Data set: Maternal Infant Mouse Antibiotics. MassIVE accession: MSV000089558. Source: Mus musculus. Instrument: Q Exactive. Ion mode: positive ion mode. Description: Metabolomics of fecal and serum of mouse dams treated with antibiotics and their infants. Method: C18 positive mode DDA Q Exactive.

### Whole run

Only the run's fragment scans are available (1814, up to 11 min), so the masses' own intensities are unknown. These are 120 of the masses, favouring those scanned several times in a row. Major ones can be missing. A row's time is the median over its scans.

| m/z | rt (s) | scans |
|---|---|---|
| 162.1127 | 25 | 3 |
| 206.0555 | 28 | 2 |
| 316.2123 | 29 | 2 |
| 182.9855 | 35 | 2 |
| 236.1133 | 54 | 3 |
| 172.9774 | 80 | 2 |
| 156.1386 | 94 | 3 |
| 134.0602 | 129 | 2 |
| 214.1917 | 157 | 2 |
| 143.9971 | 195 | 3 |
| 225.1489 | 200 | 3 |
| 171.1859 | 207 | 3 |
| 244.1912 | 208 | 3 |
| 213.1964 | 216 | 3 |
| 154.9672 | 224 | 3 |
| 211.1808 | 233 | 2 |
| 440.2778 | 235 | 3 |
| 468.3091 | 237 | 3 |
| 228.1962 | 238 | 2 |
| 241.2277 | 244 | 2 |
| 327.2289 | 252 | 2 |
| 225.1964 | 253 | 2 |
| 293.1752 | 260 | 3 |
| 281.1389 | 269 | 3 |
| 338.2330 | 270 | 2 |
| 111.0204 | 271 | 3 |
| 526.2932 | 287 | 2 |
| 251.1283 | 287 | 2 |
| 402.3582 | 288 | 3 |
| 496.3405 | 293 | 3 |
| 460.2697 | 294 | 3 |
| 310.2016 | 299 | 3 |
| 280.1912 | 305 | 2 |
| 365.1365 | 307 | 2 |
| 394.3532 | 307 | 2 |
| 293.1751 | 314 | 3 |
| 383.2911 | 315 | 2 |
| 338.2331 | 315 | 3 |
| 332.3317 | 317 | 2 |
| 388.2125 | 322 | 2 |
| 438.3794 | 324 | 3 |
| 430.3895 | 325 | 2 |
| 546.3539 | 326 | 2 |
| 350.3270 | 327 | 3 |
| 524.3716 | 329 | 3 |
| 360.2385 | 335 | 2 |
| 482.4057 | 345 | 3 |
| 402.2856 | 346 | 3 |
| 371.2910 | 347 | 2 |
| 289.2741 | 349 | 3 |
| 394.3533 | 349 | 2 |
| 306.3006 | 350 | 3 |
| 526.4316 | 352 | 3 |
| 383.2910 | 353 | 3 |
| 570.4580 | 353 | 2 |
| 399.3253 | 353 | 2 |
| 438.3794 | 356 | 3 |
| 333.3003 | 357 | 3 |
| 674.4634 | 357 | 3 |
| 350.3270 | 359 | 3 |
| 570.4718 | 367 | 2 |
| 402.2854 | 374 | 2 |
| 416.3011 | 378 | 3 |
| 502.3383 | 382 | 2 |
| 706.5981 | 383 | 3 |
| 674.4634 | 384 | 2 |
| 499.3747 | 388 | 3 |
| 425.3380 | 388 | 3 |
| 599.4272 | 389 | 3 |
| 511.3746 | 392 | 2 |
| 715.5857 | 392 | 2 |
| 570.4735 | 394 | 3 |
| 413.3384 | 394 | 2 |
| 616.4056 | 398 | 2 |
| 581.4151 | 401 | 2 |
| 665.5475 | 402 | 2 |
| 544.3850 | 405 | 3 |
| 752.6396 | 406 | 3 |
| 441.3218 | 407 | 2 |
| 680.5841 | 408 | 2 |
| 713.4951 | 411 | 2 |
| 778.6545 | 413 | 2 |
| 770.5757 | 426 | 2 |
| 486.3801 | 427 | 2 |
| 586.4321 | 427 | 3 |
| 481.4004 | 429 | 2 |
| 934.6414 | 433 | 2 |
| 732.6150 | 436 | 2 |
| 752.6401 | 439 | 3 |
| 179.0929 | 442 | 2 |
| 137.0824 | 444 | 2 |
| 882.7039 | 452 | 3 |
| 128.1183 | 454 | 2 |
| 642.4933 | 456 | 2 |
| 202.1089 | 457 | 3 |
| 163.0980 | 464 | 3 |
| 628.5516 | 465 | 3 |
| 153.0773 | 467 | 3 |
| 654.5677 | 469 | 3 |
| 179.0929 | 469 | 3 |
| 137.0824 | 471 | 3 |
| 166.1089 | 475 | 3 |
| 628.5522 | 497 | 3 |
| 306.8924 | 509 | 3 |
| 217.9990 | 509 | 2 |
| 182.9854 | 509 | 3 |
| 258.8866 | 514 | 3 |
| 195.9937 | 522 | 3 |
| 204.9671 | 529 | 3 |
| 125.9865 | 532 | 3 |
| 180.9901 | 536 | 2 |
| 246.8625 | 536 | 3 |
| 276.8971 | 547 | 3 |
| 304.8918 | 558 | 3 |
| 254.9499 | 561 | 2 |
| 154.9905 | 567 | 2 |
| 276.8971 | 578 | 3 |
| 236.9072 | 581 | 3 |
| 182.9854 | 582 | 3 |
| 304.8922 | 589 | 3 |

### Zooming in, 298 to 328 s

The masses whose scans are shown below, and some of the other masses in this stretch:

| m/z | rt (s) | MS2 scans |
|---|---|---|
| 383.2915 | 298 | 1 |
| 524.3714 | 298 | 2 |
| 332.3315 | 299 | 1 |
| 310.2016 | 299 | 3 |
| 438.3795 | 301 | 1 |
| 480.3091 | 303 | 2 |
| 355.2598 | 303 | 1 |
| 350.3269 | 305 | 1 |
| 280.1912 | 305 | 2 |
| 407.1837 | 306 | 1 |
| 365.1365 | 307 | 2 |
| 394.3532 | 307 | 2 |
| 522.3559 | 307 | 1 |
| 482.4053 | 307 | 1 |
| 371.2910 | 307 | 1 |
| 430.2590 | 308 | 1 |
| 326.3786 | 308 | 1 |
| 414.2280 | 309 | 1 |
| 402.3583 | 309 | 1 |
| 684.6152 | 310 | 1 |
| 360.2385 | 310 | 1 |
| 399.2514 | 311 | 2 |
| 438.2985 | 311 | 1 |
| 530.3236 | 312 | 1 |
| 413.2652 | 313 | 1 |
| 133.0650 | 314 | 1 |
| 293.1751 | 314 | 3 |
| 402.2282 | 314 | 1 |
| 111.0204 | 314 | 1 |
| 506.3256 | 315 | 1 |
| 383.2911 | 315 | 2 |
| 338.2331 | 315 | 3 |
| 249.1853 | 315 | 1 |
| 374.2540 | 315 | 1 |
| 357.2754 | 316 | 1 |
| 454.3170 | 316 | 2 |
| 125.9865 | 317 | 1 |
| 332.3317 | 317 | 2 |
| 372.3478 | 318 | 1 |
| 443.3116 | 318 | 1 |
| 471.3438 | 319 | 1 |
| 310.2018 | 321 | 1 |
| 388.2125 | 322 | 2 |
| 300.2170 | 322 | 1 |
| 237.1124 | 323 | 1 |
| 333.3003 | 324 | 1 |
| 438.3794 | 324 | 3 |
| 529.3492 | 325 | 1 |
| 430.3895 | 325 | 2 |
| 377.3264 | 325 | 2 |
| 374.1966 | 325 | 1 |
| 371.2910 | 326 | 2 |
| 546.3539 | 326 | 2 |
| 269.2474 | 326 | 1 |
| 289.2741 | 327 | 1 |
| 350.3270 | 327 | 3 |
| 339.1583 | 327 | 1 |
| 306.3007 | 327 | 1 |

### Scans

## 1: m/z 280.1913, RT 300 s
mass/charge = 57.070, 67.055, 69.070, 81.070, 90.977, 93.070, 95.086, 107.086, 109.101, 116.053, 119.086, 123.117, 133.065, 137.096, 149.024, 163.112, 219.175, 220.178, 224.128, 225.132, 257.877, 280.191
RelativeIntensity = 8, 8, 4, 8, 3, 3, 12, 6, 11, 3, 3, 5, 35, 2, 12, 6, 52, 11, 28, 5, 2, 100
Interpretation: Ion formula C16H26NO3+; adduct and structure open.
Fragment ions: m/z 280.191 precursor | m/z 224.128 C12H18NO3+ | m/z 219.175 C15H23O+ | m/z 163.112 C11H15O+ | m/z 149.024 C8H5O3+ | m/z 137.096 C9H13O+ | m/z 133.065 C9H9O+ | m/z 123.117 C9H15+ | m/z 119.086 C9H11+ | m/z 109.101 C8H13+ | m/z 107.086 C8H11+ | m/z 95.086 C7H11+ | m/z 93.070 C7H9+ | m/z 81.070 C6H9+ | m/z 69.070 C5H9+ | m/z 67.055 C5H7+ | m/z 57.070 C4H9+

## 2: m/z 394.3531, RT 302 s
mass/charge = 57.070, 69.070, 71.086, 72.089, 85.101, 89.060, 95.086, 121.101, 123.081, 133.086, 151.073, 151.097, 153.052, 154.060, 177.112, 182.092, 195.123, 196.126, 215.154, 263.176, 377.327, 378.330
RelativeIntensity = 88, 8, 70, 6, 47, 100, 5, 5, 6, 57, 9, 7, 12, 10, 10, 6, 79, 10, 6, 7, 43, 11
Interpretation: Likely formula C21H44O5 ([M+NH4]+, ion C21H48NO5+). Likely class: Organooxygen compounds.
Fragment ions: m/z 377.327 C21H45O5+ | m/z 195.123 C8H19O5+ | m/z 151.097 C6H15O4+ | m/z 123.081 C8H11O+ | m/z 121.101 C9H13+ | m/z 95.086 C7H11+ | m/z 85.101 C6H13+ | m/z 71.086 C5H11+ | m/z 69.070 C5H9+ | m/z 57.070 C4H9+

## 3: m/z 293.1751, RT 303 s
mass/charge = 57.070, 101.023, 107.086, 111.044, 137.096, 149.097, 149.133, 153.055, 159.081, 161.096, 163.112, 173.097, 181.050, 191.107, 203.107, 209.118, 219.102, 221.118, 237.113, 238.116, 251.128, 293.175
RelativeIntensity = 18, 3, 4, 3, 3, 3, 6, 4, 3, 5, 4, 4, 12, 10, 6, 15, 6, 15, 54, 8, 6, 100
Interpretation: Likely formula C17H24O4 ([M+H]+, ion C17H25O4+).
Fragment ions: m/z 293.175 precursor | m/z 251.128 C14H19O4+ | m/z 237.113 C13H17O4+ | m/z 221.118 C13H17O3+ | m/z 219.102 C13H15O3+ | m/z 209.118 C12H17O3+ | m/z 203.107 C13H15O2+ | m/z 191.107 C12H15O2+ | m/z 181.050 C9H9O4+ | m/z 173.097 C12H13O+ | m/z 163.112 C11H15O+ | m/z 161.096 C11H13O+ | m/z 159.081 C11H11O+ | m/z 153.055 C8H9O3+ | m/z 149.133 C11H17+ | m/z 149.097 C10H13O+ | m/z 137.096 C9H13O+ | m/z 111.044 C6H7O2+ | m/z 107.086 C8H11+ | m/z 101.023 C4H5O3+ | m/z 57.070 C4H9+

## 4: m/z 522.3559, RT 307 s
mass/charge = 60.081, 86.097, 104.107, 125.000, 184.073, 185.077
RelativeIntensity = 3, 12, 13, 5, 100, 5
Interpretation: Fragments are those of a lysophosphatidylcholine. Mass fits LPC 18:1, C26H52NO7P, as [M+H]+.
Fragment ions: m/z 184.073 C5H15NO4P+ | m/z 125.000 C2H6O4P+ | m/z 104.107 C5H14NO+ | m/z 86.097 C5H12N+

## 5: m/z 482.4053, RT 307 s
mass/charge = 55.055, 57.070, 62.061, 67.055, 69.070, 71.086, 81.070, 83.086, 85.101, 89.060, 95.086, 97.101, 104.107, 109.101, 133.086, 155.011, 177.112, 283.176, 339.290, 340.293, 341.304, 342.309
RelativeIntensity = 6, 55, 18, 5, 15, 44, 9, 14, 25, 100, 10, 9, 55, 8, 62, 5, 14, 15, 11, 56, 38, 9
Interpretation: Ion formula C25H56NO7+; adduct and structure open.
Fragment ions: m/z 283.176 C12H27O7+ | m/z 109.101 C8H13+ | m/z 97.101 C7H13+ | m/z 95.086 C7H11+ | m/z 85.101 C6H13+ | m/z 83.086 C6H11+ | m/z 81.070 C6H9+ | m/z 71.086 C5H11+ | m/z 69.070 C5H9+ | m/z 67.055 C5H7+ | m/z 57.070 C4H9+ | m/z 55.055 C4H7+

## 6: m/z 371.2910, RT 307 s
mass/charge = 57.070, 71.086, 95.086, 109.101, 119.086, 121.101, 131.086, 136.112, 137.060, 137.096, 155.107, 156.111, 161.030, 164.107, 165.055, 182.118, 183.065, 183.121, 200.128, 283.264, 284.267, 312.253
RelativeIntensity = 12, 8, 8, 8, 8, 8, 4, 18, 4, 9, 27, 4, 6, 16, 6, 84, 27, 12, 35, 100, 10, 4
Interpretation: Ion formula C20H39N2O4+; adduct and structure open. Likely class: Fatty Acyls.
Fragment ions: m/z 283.264 C18H35O2+ | m/z 200.128 C10H18NO3+ | m/z 183.065 C9H11O4+ | m/z 182.118 C10H16NO2+ | m/z 165.055 C9H9O3+ | m/z 164.107 C10H14NO+ | m/z 155.107 C9H15O2+ | m/z 137.096 C9H13O+ | m/z 136.112 C9H14N+ | m/z 121.101 C9H13+ | m/z 119.086 C9H11+ | m/z 109.101 C8H13+ | m/z 95.086 C7H11+ | m/z 71.086 C5H11+ | m/z 57.070 C4H9+

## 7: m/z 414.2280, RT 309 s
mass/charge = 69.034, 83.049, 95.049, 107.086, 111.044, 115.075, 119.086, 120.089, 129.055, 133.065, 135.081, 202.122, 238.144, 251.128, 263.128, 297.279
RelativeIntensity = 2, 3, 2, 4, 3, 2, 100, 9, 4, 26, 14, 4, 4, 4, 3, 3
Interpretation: Likely formula C24H28O5 ([M+NH4]+, ion C24H32NO5+).
Fragment ions: m/z 238.144 C13H20NO3+ | m/z 135.081 C9H11O+ | m/z 133.065 C9H9O+ | m/z 129.055 C6H9O3+ | m/z 119.086 C9H11+

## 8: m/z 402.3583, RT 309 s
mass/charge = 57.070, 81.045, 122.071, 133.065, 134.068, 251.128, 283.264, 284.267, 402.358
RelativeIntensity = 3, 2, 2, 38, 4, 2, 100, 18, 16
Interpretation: Tentative composition C23H48NO4+.
Fragment ions: m/z 402.358 precursor | m/z 283.264 C18H35O2+ | m/z 133.065 C9H9O+

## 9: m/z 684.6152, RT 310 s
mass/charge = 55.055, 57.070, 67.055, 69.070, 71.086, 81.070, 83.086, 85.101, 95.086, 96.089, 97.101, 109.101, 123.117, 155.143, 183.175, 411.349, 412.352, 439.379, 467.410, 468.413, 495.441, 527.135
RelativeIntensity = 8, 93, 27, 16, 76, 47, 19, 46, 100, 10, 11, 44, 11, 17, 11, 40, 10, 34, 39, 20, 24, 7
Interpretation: triacylglycerol; TG 38:0; C41H78O6; [M+NH4]+. Sum composition; the individual chains are not resolved.
Fragment ions: m/z 495.441 C31H59O4+ | m/z 467.410 C29H55O4+ | m/z 439.379 C27H51O4+ | m/z 411.349 C25H47O4+ | m/z 183.175 C12H23O+ | m/z 155.143 C10H19O+ | m/z 123.117 C9H15+ | m/z 109.101 C8H13+ | m/z 97.101 C7H13+ | m/z 95.086 C7H11+ | m/z 85.101 C6H13+ | m/z 83.086 C6H11+ | m/z 81.070 C6H9+ | m/z 71.086 C5H11+ | m/z 69.070 C5H9+ | m/z 67.055 C5H7+ | m/z 57.070 C4H9+ | m/z 55.055 C4H7+

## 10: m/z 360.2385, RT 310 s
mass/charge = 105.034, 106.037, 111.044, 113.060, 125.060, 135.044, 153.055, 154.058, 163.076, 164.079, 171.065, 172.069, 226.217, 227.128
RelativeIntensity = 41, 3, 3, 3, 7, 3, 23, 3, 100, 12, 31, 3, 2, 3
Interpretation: Likely formula C18H30O6 ([M+NH4]+, ion C18H34NO6+).
Fragment ions: m/z 171.065 C8H11O4+ | m/z 163.076 C10H11O2+ | m/z 153.055 C8H9O3+ | m/z 125.060 C7H9O2+ | m/z 105.034 C7H5O+

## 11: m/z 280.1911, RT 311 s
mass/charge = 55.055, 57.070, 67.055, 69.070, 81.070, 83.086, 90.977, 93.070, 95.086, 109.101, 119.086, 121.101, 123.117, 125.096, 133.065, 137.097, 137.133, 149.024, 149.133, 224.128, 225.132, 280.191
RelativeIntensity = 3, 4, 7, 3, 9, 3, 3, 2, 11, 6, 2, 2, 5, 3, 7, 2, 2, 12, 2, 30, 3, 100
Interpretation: Ion formula C16H26NO3+; adduct and structure open.
Fragment ions: m/z 280.191 precursor | m/z 224.128 C12H18NO3+ | m/z 149.133 C11H17+ | m/z 149.024 C8H5O3+ | m/z 137.133 C10H17+ | m/z 137.097 C9H13O+ | m/z 133.065 C9H9O+ | m/z 125.096 C8H13O+ | m/z 123.117 C9H15+ | m/z 121.101 C9H13+ | m/z 119.086 C9H11+ | m/z 109.101 C8H13+ | m/z 95.086 C7H11+ | m/z 93.070 C7H9+ | m/z 83.086 C6H11+ | m/z 81.070 C6H9+ | m/z 69.070 C5H9+ | m/z 67.055 C5H7+ | m/z 57.070 C4H9+ | m/z 55.055 C4H7+

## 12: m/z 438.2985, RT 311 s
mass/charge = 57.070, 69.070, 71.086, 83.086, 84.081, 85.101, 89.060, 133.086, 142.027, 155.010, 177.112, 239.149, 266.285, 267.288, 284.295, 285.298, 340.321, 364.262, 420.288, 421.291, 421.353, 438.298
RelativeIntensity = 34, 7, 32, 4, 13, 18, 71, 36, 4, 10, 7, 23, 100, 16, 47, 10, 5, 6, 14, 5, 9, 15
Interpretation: Likely the lipid LPE O-16:1 (C21H44NO6P, [M+H]+).
Fragment ions: m/z 438.298 precursor | m/z 420.288 C21H43NO5P+ | m/z 364.262 C18H39NO4P+ | m/z 340.321 C21H42NO2+ | m/z 284.295 C18H38NO+ | m/z 266.285 C18H36N+ | m/z 155.010 C3H8O5P+ | m/z 85.101 C6H13+ | m/z 84.081 C5H10N+ | m/z 83.086 C6H11+ | m/z 71.086 C5H11+ | m/z 69.070 C5H9+ | m/z 57.070 C4H9+

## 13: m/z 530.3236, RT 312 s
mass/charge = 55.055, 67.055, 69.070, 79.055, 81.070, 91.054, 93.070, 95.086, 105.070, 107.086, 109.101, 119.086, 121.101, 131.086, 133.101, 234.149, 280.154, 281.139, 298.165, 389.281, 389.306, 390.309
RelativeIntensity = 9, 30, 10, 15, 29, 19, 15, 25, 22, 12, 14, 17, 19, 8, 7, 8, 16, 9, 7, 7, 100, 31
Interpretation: lysophosphatidylethanolamine; LPE 22:4; C27H48NO7P; [M+H]+.
Fragment ions: m/z 389.306 C25H41O3+ | m/z 280.154 C15H22NO4+ | m/z 234.149 C14H20NO2+ | m/z 133.101 C10H13+ | m/z 131.086 C10H11+ | m/z 121.101 C9H13+ | m/z 119.086 C9H11+ | m/z 109.101 C8H13+ | m/z 107.086 C8H11+ | m/z 105.070 C8H9+ | m/z 95.086 C7H11+ | m/z 93.070 C7H9+ | m/z 91.054 C7H7+ | m/z 81.070 C6H9+ | m/z 79.055 C6H7+ | m/z 69.070 C5H9+ | m/z 67.055 C5H7+ | m/z 55.055 C4H7+

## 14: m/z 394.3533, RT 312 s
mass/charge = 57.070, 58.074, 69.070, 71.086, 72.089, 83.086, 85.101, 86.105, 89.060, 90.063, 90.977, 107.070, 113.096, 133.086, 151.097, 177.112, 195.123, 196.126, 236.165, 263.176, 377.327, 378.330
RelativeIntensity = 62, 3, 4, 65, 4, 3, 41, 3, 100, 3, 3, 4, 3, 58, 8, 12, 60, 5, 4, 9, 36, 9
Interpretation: Likely formula C21H44O5 ([M+NH4]+, ion C21H48NO5+). Likely class: Organooxygen compounds.
Fragment ions: m/z 377.327 C21H45O5+ | m/z 195.123 C8H19O5+ | m/z 151.097 C6H15O4+ | m/z 107.070 C4H11O3+ | m/z 85.101 C6H13+ | m/z 71.086 C5H11+ | m/z 69.070 C5H9+ | m/z 57.070 C4H9+

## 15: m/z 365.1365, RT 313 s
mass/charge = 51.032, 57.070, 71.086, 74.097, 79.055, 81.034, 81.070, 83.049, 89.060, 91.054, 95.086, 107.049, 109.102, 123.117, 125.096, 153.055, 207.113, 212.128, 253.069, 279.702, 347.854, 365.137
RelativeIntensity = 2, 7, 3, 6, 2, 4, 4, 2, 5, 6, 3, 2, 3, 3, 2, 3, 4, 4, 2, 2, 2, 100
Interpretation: Tentative composition C20H22NaO5+. This scan alone may not settle the call.
Fragment ions: m/z 365.137 precursor | m/z 153.055 C8H9O3+ | m/z 125.096 C8H13O+ | m/z 123.117 C9H15+ | m/z 109.102 C8H13+ | m/z 107.049 C7H7O+ | m/z 95.086 C7H11+ | m/z 91.054 C7H7+ | m/z 83.049 C5H7O+ | m/z 81.070 C6H9+ | m/z 81.034 C5H5O+ | m/z 79.055 C6H7+ | m/z 71.086 C5H11+ | m/z 57.070 C4H9+

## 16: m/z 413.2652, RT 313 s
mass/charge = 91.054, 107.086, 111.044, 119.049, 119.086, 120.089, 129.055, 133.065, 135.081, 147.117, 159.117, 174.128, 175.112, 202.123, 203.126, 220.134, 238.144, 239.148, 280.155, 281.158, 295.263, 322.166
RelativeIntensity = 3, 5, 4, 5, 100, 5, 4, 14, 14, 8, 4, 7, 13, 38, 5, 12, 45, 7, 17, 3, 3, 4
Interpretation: Tentative composition C21H37N2O6+.
Fragment ions: m/z 280.155 C15H22NO4+ | m/z 238.144 C13H20NO3+ | m/z 220.134 C13H18NO2+ | m/z 202.123 C13H16NO+ | m/z 175.112 C12H15O+ | m/z 174.128 C12H16N+ | m/z 147.117 C11H15+ | m/z 135.081 C9H11O+ | m/z 133.065 C9H9O+ | m/z 119.086 C9H11+ | m/z 119.049 C8H7O+ | m/z 107.086 C8H11+

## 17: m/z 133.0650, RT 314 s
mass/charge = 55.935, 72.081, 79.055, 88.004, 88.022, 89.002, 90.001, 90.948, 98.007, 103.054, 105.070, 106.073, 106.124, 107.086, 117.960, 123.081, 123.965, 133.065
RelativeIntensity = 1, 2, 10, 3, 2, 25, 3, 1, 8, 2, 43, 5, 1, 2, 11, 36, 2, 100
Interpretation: Ion formula C9H9O+; adduct and structure open.
Fragment ions: m/z 133.065 precursor | m/z 105.070 C8H9+ | m/z 103.054 C8H7+ | m/z 79.055 C6H7+

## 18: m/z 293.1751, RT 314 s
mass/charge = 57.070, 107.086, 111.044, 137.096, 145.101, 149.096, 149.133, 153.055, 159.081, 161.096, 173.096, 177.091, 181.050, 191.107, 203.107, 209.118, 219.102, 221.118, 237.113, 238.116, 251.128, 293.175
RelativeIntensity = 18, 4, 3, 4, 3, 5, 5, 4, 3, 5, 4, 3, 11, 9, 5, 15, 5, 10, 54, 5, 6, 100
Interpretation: Ion formula C17H25O4+; adduct and structure open.
Fragment ions: m/z 293.175 precursor | m/z 251.128 C14H19O4+ | m/z 237.113 C13H17O4+ | m/z 221.118 C13H17O3+ | m/z 219.102 C13H15O3+ | m/z 209.118 C12H17O3+ | m/z 203.107 C13H15O2+ | m/z 191.107 C12H15O2+ | m/z 181.050 C9H9O4+ | m/z 177.091 C11H13O2+ | m/z 173.096 C12H13O+ | m/z 161.096 C11H13O+ | m/z 159.081 C11H11O+ | m/z 153.055 C8H9O3+ | m/z 149.133 C11H17+ | m/z 149.096 C10H13O+ | m/z 145.101 C11H13+ | m/z 137.096 C9H13O+ | m/z 111.044 C6H7O2+ | m/z 107.086 C8H11+ | m/z 57.070 C4H9+

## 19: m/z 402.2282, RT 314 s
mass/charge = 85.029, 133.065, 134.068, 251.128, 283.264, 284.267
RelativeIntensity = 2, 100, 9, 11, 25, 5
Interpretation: Tentative composition C23H32NO5+.
Fragment ions: m/z 251.128 C14H19O4+ | m/z 133.065 C9H9O+

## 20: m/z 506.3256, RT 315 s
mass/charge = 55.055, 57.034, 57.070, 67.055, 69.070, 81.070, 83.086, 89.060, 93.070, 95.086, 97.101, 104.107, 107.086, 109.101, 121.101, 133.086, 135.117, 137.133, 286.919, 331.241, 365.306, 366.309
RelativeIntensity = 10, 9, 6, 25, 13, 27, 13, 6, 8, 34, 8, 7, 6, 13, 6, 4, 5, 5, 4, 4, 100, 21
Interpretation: [M+H]+ of LPE 20:2, C25H48NO7P (rule-based lipid annotation).
Fragment ions: m/z 365.306 C23H41O3+ | m/z 331.241 C18H36O3P+ | m/z 137.133 C10H17+ | m/z 135.117 C10H15+ | m/z 121.101 C9H13+ | m/z 109.101 C8H13+ | m/z 107.086 C8H11+ | m/z 97.101 C7H13+ | m/z 95.086 C7H11+ | m/z 93.070 C7H9+ | m/z 83.086 C6H11+ | m/z 81.070 C6H9+ | m/z 69.070 C5H9+ | m/z 67.055 C5H7+ | m/z 57.070 C4H9+ | m/z 57.034 C3H5O+ | m/z 55.055 C4H7+

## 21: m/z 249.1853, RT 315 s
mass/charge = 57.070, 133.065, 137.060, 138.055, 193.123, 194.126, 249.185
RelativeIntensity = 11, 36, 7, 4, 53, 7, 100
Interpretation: Likely formula C16H24O2 ([M+H]+, ion C16H25O2+).
Structure candidates for C16H24O2 [M+H]+, most likely first: 0.43 3',5'-Bis(tert-butyl)-4'-hydroxyacetophenone, CC(=O)c1cc(C(C)(C)C)c(O)c(C(C)(C)C)c1 | 0.03 1-(3,5-dibutyl-4-hydroxyphenyl)ethanone, CCCCc1cc(C(C)=O)cc(CCCC)c1O | 0.54 something else
Fragment ions: m/z 249.185 precursor | m/z 193.123 C12H17O2+ | m/z 137.060 C8H9O2+ | m/z 133.065 C9H9O+ | m/z 57.070 C4H9+

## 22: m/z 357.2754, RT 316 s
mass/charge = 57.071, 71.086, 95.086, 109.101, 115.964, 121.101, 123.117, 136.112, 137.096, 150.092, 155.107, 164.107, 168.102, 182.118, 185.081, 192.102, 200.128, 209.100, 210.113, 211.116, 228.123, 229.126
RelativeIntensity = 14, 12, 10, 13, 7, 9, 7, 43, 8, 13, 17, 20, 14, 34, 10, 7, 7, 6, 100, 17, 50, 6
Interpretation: Likely formula C19H33NO4 ([M+NH4]+, ion C19H37N2O4+).
Fragment ions: m/z 228.123 C11H18NO4+ | m/z 200.128 C10H18NO3+ | m/z 192.102 C11H14NO2+ | m/z 185.081 C9H13O4+ | m/z 182.118 C10H16NO2+ | m/z 168.102 C9H14NO2+ | m/z 164.107 C10H14NO+ | m/z 155.107 C9H15O2+ | m/z 150.092 C9H12NO+ | m/z 137.096 C9H13O+ | m/z 136.112 C9H14N+ | m/z 123.117 C9H15+ | m/z 121.101 C9H13+ | m/z 109.101 C8H13+ | m/z 95.086 C7H11+ | m/z 71.086 C5H11+ | m/z 57.071 C4H9+

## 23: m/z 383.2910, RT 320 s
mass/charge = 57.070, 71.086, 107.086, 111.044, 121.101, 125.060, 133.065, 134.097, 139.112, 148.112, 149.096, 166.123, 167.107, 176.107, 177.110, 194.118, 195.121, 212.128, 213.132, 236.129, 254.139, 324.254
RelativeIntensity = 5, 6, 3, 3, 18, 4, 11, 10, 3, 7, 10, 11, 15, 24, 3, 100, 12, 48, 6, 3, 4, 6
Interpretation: Likely formula C21H35NO4 ([M+NH4]+, ion C21H39N2O4+).
Fragment ions: m/z 324.254 C19H34NO3+ | m/z 254.139 C13H20NO4+ | m/z 212.128 C11H18NO3+ | m/z 194.118 C11H16NO2+ | m/z 176.107 C11H14NO+ | m/z 167.107 C10H15O2+ | m/z 166.123 C10H16NO+ | m/z 149.096 C10H13O+ | m/z 148.112 C10H14N+ | m/z 134.097 C9H12N+ | m/z 133.065 C9H9O+ | m/z 125.060 C7H9O2+ | m/z 121.101 C9H13+ | m/z 71.086 C5H11+ | m/z 57.070 C4H9+

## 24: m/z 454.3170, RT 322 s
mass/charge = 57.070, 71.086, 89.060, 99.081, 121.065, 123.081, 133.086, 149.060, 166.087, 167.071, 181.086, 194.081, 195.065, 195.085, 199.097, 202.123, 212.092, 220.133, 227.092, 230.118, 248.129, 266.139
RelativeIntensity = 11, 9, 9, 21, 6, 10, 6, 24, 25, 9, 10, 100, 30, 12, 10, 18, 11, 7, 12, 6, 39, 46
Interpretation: Tentative composition C25H44NO6+. This spectrum alone may not be enough to confirm it.
Fragment ions: m/z 266.139 C14H20NO4+ | m/z 248.129 C14H18NO3+ | m/z 230.118 C14H16NO2+ | m/z 227.092 C11H15O5+ | m/z 220.133 C13H18NO2+ | m/z 212.092 C10H14NO4+ | m/z 202.123 C13H16NO+ | m/z 199.097 C10H15O4+ | m/z 195.065 C10H11O4+ | m/z 194.081 C10H12NO3+ | m/z 181.086 C10H13O3+ | m/z 167.071 C9H11O3+ | m/z 166.087 C9H12NO2+ | m/z 149.060 C9H9O2+ | m/z 123.081 C8H11O+ | m/z 121.065 C8H9O+ | m/z 99.081 C6H11O+ | m/z 71.086 C5H11+ | m/z 57.070 C4H9+

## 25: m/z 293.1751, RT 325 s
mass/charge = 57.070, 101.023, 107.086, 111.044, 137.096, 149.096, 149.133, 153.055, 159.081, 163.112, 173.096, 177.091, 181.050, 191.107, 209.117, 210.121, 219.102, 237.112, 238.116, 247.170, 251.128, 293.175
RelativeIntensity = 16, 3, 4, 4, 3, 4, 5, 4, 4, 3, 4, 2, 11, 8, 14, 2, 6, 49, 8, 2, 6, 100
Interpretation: Ion formula C17H25O4+; adduct and structure open.
Fragment ions: m/z 293.175 precursor | m/z 251.128 C14H19O4+ | m/z 247.170 C16H23O2+ | m/z 237.112 C13H17O4+ | m/z 219.102 C13H15O3+ | m/z 209.117 C12H17O3+ | m/z 191.107 C12H15O2+ | m/z 181.050 C9H9O4+ | m/z 177.091 C11H13O2+ | m/z 173.096 C12H13O+ | m/z 163.112 C11H15O+ | m/z 159.081 C11H11O+ | m/z 153.055 C8H9O3+ | m/z 149.133 C11H17+ | m/z 149.096 C10H13O+ | m/z 137.096 C9H13O+ | m/z 111.044 C6H7O2+ | m/z 107.086 C8H11+ | m/z 101.023 C4H5O3+ | m/z 57.070 C4H9+

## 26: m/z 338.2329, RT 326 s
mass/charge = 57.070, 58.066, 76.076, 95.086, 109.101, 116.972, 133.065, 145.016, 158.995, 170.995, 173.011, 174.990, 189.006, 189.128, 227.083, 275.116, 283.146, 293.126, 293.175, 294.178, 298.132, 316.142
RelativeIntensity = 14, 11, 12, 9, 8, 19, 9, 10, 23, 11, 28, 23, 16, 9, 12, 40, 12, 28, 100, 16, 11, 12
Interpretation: Tentative composition C19H32NO4+. Some main peaks are unassigned, so the spectrum may be mixed.

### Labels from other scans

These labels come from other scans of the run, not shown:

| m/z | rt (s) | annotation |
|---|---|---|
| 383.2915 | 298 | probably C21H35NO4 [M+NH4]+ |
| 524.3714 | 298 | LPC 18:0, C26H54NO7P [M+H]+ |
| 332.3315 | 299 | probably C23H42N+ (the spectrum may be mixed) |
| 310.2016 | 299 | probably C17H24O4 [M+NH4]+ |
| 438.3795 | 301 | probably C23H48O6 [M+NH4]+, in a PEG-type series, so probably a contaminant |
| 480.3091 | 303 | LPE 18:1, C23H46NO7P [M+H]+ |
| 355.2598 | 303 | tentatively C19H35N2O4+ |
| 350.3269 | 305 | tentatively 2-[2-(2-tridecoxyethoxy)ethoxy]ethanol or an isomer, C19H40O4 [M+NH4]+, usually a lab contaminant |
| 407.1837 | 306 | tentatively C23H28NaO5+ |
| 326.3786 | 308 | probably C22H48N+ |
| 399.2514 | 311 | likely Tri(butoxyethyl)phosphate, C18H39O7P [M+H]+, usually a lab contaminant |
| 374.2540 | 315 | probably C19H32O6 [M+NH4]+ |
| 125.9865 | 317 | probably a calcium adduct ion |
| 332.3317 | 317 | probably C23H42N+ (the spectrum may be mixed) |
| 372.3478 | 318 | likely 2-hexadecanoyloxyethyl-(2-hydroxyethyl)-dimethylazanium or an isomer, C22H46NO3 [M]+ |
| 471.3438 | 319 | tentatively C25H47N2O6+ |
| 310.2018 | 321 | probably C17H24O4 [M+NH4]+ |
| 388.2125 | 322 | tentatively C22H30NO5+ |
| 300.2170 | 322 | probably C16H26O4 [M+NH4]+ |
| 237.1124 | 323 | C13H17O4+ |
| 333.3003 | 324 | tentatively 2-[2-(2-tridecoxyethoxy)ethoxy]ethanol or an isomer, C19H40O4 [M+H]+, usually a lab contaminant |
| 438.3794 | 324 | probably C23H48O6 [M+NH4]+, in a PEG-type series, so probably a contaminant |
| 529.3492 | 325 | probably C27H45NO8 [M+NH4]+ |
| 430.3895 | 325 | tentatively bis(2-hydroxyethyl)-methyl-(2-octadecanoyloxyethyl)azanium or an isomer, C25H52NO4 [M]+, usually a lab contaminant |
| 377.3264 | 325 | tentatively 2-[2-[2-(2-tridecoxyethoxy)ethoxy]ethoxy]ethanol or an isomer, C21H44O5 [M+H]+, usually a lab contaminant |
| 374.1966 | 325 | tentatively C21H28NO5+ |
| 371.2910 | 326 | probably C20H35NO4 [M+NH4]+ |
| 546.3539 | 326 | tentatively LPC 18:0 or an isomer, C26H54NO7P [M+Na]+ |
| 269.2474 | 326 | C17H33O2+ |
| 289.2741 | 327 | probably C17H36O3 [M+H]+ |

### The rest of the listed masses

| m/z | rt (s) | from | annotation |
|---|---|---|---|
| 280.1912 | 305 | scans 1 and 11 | C16H26NO3+ |
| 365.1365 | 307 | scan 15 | tentatively C20H22NaO5+ |
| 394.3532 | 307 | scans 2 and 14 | probably C21H44O5 [M+NH4]+, in a PEG-type series, so probably a contaminant |
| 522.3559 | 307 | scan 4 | LPC 18:1, C26H52NO7P [M+H]+ |
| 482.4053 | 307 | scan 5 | C25H56NO7+, in a PEG-type series, so probably a contaminant |
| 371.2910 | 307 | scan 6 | C20H39N2O4+ |
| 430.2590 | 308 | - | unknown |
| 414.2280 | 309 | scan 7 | probably C24H28O5 [M+NH4]+ |
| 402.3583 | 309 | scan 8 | tentatively C23H48NO4+ |
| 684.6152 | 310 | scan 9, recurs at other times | TG 38:0, C41H78O6 [M+NH4]+ (perhaps background, or a peak's tail) |
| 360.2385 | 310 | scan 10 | probably C18H30O6 [M+NH4]+ |
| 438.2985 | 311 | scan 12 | likely LPE O-16:1, C21H44NO6P [M+H]+ |
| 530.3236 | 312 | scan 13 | LPE 22:4, C27H48NO7P [M+H]+ |
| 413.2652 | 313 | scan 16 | tentatively C21H37N2O6+ |
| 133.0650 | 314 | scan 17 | C9H9O+ |
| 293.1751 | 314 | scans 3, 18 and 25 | probably C17H24O4 [M+H]+ |
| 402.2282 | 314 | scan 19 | tentatively C23H32NO5+ |
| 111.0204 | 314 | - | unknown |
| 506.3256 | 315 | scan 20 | LPE 20:2, C25H48NO7P [M+H]+ |
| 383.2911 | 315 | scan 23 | probably C21H35NO4 [M+NH4]+ |
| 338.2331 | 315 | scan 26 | tentatively C19H32NO4+ (the spectrum may be mixed) |
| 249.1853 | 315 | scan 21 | probably C16H24O2 [M+H]+ |
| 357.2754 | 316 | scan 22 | probably C19H33NO4 [M+NH4]+ |
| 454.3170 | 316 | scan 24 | tentatively C25H44NO6+ |
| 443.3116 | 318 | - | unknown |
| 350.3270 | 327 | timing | probably [M+NH4]+ of the molecule that gives 333.3003 (tentatively 2-[2-(2-tridecoxyethoxy)ethoxy]ethanol or an isomer), usually a lab contaminant |
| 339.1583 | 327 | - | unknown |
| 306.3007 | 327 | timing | probably [M+NH4]+ of the molecule that gives 289.2741 (C17H36O3) |

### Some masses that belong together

- At 324 s, 2 masses probably come from one molecule, tentatively 2-[2-(2-tridecoxyethoxy)ethoxy]ethanol or an isomer (C19H40O4), usually a lab contaminant: 333.3003 [M+H]+ and 350.3270 [M+NH4]+.
- At 327 s, 2 masses probably come from one molecule, C17H36O3: 289.2741 [M+H]+ and 306.3007 [M+NH4]+.